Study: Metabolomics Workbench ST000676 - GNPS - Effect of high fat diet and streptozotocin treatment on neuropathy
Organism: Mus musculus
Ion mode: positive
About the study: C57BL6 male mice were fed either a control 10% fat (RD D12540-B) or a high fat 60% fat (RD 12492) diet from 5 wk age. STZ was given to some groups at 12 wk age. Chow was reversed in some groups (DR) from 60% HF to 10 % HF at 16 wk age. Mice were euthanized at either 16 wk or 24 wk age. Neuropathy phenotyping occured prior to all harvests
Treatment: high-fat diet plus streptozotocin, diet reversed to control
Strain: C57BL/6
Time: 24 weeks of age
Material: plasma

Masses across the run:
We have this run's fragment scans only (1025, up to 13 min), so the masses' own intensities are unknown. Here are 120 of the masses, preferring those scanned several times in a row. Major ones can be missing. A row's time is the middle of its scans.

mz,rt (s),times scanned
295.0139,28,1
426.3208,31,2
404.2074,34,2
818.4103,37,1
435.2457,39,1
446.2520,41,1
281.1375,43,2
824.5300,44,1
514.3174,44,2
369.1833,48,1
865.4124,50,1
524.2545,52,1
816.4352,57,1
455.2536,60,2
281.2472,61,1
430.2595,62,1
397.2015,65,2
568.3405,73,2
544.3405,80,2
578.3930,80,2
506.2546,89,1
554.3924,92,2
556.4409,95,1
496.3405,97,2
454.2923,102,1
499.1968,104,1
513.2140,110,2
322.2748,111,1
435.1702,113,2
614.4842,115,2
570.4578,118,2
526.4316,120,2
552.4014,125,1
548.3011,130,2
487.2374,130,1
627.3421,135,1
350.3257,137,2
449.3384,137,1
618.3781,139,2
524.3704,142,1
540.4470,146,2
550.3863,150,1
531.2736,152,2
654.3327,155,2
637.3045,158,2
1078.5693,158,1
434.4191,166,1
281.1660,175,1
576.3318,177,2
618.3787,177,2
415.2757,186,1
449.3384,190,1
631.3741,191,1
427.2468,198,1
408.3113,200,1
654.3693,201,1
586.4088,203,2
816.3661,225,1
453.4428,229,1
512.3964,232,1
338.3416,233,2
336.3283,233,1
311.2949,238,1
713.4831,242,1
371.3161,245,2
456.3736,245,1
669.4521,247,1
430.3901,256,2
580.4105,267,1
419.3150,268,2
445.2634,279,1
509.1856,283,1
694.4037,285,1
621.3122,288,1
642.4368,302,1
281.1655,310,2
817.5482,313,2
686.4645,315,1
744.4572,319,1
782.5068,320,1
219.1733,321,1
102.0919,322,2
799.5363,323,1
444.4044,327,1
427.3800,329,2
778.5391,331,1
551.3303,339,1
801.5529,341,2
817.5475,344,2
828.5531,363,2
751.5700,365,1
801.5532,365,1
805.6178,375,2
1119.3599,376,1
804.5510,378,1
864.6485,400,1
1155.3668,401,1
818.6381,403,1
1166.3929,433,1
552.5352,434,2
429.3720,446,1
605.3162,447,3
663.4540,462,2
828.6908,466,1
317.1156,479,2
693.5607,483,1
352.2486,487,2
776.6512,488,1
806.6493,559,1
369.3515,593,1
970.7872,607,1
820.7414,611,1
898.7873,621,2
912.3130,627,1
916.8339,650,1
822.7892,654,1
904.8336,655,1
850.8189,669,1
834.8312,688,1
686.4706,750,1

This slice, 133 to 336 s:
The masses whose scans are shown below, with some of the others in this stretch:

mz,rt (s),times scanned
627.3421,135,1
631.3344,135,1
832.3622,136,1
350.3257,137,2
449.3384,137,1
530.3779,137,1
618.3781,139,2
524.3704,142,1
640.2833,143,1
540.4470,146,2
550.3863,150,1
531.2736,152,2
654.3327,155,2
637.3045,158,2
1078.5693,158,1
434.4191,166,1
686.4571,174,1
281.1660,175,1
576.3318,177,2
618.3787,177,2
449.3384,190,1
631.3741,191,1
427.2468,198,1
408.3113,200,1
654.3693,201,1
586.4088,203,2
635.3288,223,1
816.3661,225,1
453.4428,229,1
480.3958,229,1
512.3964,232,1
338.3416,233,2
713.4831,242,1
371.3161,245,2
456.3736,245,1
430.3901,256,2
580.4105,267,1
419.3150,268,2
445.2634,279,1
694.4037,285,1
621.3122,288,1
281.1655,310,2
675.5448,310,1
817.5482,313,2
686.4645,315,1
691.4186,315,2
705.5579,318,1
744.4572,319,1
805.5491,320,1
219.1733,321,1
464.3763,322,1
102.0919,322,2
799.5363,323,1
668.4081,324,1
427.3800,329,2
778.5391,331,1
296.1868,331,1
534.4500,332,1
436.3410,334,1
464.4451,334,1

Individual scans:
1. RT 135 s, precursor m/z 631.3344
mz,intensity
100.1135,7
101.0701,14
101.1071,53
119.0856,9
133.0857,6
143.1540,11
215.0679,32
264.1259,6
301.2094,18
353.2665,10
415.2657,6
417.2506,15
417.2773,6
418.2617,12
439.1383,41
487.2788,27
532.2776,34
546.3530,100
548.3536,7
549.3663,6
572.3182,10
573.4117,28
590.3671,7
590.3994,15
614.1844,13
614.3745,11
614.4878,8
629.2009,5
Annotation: By mass alone: 143.1540 C8H19N2+, 119.0856 C9H11+, 101.1071 C5H13N2+, 101.0701 C4H9N2O+.

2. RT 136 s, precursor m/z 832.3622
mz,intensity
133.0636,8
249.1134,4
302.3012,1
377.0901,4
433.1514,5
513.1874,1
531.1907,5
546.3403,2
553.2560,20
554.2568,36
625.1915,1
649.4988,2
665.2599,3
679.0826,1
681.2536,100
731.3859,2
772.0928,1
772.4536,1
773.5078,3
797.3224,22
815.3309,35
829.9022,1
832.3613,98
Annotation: Losses from the precursor: NH3 to 815.3309, H2O + NH3 to 797.3224.

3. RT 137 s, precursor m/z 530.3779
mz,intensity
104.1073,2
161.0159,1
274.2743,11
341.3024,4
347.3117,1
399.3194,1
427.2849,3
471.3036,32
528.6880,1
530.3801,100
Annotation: Losses from the precursor: C3H9N to 471.3036. By mass alone: 104.1073 C5H14NO+.

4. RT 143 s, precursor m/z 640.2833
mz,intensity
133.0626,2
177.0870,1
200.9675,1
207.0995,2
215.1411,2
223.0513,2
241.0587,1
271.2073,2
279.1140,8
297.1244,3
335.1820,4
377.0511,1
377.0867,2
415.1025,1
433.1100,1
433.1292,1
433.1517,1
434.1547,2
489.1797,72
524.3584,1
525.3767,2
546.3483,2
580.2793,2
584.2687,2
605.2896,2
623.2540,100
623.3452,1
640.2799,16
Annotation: Losses from the precursor: NH3 to 623.2540. Candidate ion formulas, none certain: C34H40F2N3O7+, score 0.43; C31H41F3N3O8+, score 0.14.

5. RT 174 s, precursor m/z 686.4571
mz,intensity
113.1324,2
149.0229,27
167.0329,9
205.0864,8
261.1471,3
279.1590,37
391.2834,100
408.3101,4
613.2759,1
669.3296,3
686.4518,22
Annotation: Candidate ion formulas, none certain: C40H65NO6P+, score 0.12.

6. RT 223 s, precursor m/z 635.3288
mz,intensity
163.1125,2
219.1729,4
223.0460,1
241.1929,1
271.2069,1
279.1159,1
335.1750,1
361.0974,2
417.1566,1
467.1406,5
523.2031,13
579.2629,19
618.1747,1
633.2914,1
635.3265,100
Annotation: Losses from the precursor: C4H8 to 579.2629. By mass alone: 163.1125 C11H15O+.

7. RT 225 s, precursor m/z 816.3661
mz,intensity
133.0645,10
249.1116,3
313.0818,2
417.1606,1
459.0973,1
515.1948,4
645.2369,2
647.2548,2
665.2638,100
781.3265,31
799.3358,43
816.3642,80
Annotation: Losses from the precursor: NH3 to 799.3358, H2O + NH3 to 781.3265.

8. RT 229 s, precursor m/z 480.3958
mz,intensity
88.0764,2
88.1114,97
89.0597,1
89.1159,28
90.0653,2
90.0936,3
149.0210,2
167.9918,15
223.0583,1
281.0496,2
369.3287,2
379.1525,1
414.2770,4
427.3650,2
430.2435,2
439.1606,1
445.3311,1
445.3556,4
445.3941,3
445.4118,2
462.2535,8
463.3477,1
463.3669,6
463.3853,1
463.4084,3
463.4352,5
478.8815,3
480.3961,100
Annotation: Candidate ion formulas, none certain: C31H50N3O+, score 0.58. Top candidate: [M+H]+ of C31H49N3O. If C31H50N3O+: fragments: 463.3669 C31H47N2O+, 88.1114 C5H14N+.

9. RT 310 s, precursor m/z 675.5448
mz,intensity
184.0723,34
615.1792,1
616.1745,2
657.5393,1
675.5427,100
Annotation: C37H76N2O6P+; most likely C37H75N2O6P as [M+H]+. No structure assigned. Likely class: Sphingolipids.
Assigned peaks:
- m/z 675.5427 C37H76N2O6P+ (precursor)
- m/z 184.0723 C5H15NO4P+

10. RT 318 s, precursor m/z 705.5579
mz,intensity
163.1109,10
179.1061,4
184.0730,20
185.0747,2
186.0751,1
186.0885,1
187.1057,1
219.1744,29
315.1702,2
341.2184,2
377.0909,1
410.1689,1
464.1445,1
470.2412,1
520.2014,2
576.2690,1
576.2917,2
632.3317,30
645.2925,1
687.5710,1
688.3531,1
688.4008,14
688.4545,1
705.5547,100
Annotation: Best ion formula, uncertain: C38H78N2O7P+.
Assigned peaks:
- m/z 705.5547 C38H78N2O7P+ (precursor)
- m/z 341.2184 C14H34N2O5P+
- m/z 219.1744 C15H23O+
- m/z 184.0730 C5H15NO4P+
- m/z 179.1061 C11H15O2+
- m/z 163.1109 C11H15O+

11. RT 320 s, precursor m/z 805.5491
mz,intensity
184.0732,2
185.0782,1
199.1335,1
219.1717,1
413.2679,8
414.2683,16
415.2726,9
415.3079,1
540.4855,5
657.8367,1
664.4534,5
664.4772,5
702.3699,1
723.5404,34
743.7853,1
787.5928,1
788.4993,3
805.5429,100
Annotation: Best ion formula, uncertain: C48H76NaO8+. The selected precursor is its M+2 isotope peak.

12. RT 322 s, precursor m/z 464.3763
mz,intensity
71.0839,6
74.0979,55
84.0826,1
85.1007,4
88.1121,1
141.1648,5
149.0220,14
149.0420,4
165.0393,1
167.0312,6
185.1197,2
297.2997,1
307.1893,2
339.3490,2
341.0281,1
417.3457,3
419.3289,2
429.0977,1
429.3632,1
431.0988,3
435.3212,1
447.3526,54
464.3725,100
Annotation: Best ion formula, uncertain: C28H50NO4+. This scan alone may not settle the call.

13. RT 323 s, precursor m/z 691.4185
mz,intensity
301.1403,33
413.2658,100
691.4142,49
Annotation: Best ion formula, uncertain: C40H60NaO8+.
Assigned peaks:
- m/z 691.4142 C40H60NaO8+ (precursor)
- m/z 301.1403 C16H22NaO4+

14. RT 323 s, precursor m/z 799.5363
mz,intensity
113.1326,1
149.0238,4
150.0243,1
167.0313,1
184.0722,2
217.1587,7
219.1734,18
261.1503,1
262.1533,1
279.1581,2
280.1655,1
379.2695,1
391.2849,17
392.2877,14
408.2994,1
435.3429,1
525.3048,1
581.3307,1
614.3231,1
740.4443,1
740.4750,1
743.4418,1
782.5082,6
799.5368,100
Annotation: Best ion formula, uncertain: C48H71N4O6+. This ion alone may not settle the call.
Assigned peaks:
- m/z 799.5368 C48H71N4O6+ (precursor)
- m/z 782.5082 C48H68N3O6+ (NH3 lost)
- m/z 379.2695 C20H35N4O3+
- m/z 280.1655 C14H22N3O3+
- m/z 279.1581 C16H23O4+
- m/z 219.1734 C15H23O+
- m/z 217.1587 C15H21O+
- m/z 149.0238 C8H5O3+

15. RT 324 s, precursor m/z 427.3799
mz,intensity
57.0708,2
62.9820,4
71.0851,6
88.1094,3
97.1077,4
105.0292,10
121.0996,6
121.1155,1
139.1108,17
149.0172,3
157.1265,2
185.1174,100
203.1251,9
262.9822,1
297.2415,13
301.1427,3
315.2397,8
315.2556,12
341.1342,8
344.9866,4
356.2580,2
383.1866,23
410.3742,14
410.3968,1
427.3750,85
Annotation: C26H51O4+; most likely C26H50O4 as [M+H]+. No structure assigned. Likely class: Fatty Acyls. This scan alone may not settle the call.
Ranked candidates for C26H50O4 [M+H]+:
- Dioctyl sebacate, CCCCCCCCOC(=O)CCCCCCCCC(=O)OCCCCCCCC: 0.07
- bis (2ethylhexyl) sebacate, CCCCC(CC)COC(=O)CCCCCCCCC(=O)OCC(CC)CCCC: 0.06
- something else: 0.87
Assigned peaks:
- m/z 427.3750 C26H51O4+ (precursor)
- m/z 297.2415 C18H33O3+
- m/z 185.1174 C10H17O3+
- m/z 139.1108 C9H15O+
- m/z 71.0851 C5H11+

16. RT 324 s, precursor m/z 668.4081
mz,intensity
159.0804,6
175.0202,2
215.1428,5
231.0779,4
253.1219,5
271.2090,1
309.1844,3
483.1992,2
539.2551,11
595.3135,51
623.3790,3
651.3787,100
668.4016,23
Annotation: Losses from the precursor: NH3 to 651.3787. Candidate ion formulas, none certain: C42H55FN3OS+, score 0.36.

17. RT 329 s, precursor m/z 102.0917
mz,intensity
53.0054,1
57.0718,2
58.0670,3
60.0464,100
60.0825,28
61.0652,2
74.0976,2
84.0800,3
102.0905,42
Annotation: Best ion formula, uncertain: C5H12NO+.

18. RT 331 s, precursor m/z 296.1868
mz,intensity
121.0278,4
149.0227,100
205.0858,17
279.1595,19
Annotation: Tentatively Dibutyl phthalate, CCCCOC(=O)c1ccccc1C(=O)OCCCC or a related isomer (C16H22O4, [M+NH4]+). Likely class: Benzene and substituted derivatives.
Assigned peaks:
- m/z 279.1595 C16H23O4+ (NH3 lost)
- m/z 149.0227 C8H5O3+

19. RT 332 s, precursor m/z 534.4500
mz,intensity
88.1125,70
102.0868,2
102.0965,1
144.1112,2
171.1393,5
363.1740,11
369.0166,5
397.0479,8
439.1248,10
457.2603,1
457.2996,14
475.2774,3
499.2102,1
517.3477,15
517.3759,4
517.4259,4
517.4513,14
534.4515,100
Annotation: By mass alone: 88.1125 C5H14N+. Candidate ion formulas, none certain: C33H60NO4+, score 0.19.

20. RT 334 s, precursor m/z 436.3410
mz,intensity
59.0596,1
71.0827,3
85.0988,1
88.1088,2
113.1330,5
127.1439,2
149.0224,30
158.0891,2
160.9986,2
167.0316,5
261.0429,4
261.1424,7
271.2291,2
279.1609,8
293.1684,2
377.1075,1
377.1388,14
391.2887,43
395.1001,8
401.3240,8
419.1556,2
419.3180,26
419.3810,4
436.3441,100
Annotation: Ion formula C26H46NO4+; adduct and structure open. This scan alone may not settle the call.

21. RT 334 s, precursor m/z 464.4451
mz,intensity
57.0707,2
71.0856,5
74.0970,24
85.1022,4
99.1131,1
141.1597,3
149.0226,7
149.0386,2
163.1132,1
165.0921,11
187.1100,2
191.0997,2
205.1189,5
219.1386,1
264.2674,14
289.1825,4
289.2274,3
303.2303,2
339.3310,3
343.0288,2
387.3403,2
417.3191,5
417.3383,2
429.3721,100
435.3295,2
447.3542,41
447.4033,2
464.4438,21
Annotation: Best ion formula, uncertain: C30H58NO2+. This ion alone may not settle the call. Much of the strong signal is not assigned to this ion.

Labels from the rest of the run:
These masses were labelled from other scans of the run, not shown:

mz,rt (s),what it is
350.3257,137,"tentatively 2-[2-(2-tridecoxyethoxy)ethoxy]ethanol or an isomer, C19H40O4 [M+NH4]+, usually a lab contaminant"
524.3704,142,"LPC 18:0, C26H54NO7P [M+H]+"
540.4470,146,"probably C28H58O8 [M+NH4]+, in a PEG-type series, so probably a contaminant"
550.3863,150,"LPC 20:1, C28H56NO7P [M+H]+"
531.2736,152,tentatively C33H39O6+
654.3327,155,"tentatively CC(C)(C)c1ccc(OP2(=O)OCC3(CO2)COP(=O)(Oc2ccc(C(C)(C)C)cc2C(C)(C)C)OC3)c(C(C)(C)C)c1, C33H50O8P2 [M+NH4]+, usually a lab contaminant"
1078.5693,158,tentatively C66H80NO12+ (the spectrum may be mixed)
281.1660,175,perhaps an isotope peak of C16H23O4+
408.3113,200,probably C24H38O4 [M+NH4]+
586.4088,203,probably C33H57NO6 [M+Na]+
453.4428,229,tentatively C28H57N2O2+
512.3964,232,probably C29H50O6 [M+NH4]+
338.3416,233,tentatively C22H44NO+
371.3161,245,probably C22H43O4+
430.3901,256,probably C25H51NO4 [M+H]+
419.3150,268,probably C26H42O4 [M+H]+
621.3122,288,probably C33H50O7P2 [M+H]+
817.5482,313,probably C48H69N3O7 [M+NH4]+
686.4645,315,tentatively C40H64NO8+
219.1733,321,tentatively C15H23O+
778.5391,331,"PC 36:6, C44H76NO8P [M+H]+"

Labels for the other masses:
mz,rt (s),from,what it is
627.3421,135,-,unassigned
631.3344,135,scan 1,unassigned
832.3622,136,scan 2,unassigned
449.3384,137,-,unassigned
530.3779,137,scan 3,unassigned
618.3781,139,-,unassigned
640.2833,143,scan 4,unassigned
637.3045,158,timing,"probably [M+H]+ of the molecule that gives 654.3327 (C33H50O8P2), usually a lab contaminant"
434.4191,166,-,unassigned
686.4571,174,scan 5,unassigned
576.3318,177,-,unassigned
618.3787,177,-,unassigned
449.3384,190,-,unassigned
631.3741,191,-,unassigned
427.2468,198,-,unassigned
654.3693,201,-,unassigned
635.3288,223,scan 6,unassigned
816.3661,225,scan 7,unassigned
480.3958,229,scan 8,unassigned
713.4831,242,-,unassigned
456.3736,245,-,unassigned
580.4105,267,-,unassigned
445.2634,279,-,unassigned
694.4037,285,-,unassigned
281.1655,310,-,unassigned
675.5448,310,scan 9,probably C37H75N2O6P [M+H]+
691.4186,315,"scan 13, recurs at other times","tentatively C40H60NaO8+ (perhaps background, or a peak's tail)"
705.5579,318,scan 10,tentatively C38H78N2O7P+
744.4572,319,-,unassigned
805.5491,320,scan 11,perhaps an isotope peak of C48H76NaO8+
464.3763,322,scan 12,tentatively C28H50NO4+
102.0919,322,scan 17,tentatively C5H12NO+
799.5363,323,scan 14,tentatively C48H71N4O6+
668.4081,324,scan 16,unassigned
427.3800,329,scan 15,probably C26H50O4 [M+H]+
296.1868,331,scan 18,"tentatively Dibutyl phthalate or an isomer, C16H22O4 [M+NH4]+, usually a lab contaminant"
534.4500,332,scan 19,unassigned
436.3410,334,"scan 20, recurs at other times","probably C26H46NO4+ (perhaps background, or a peak's tail)"
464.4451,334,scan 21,tentatively C30H58NO2+ (the spectrum may be mixed)

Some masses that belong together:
- At 155 s, 2 masses probably come from one molecule, tentatively CC(C)(C)c1ccc(OP2(=O)OCC3(CO2)COP(=O)(Oc2ccc(C(C)(C)C)cc2C(C)(C)C)OC3)c(C(C)(C)C)c1 (C33H50O8P2), usually a lab contaminant: 654.3327 [M+NH4]+ and 637.3045 [M+H]+.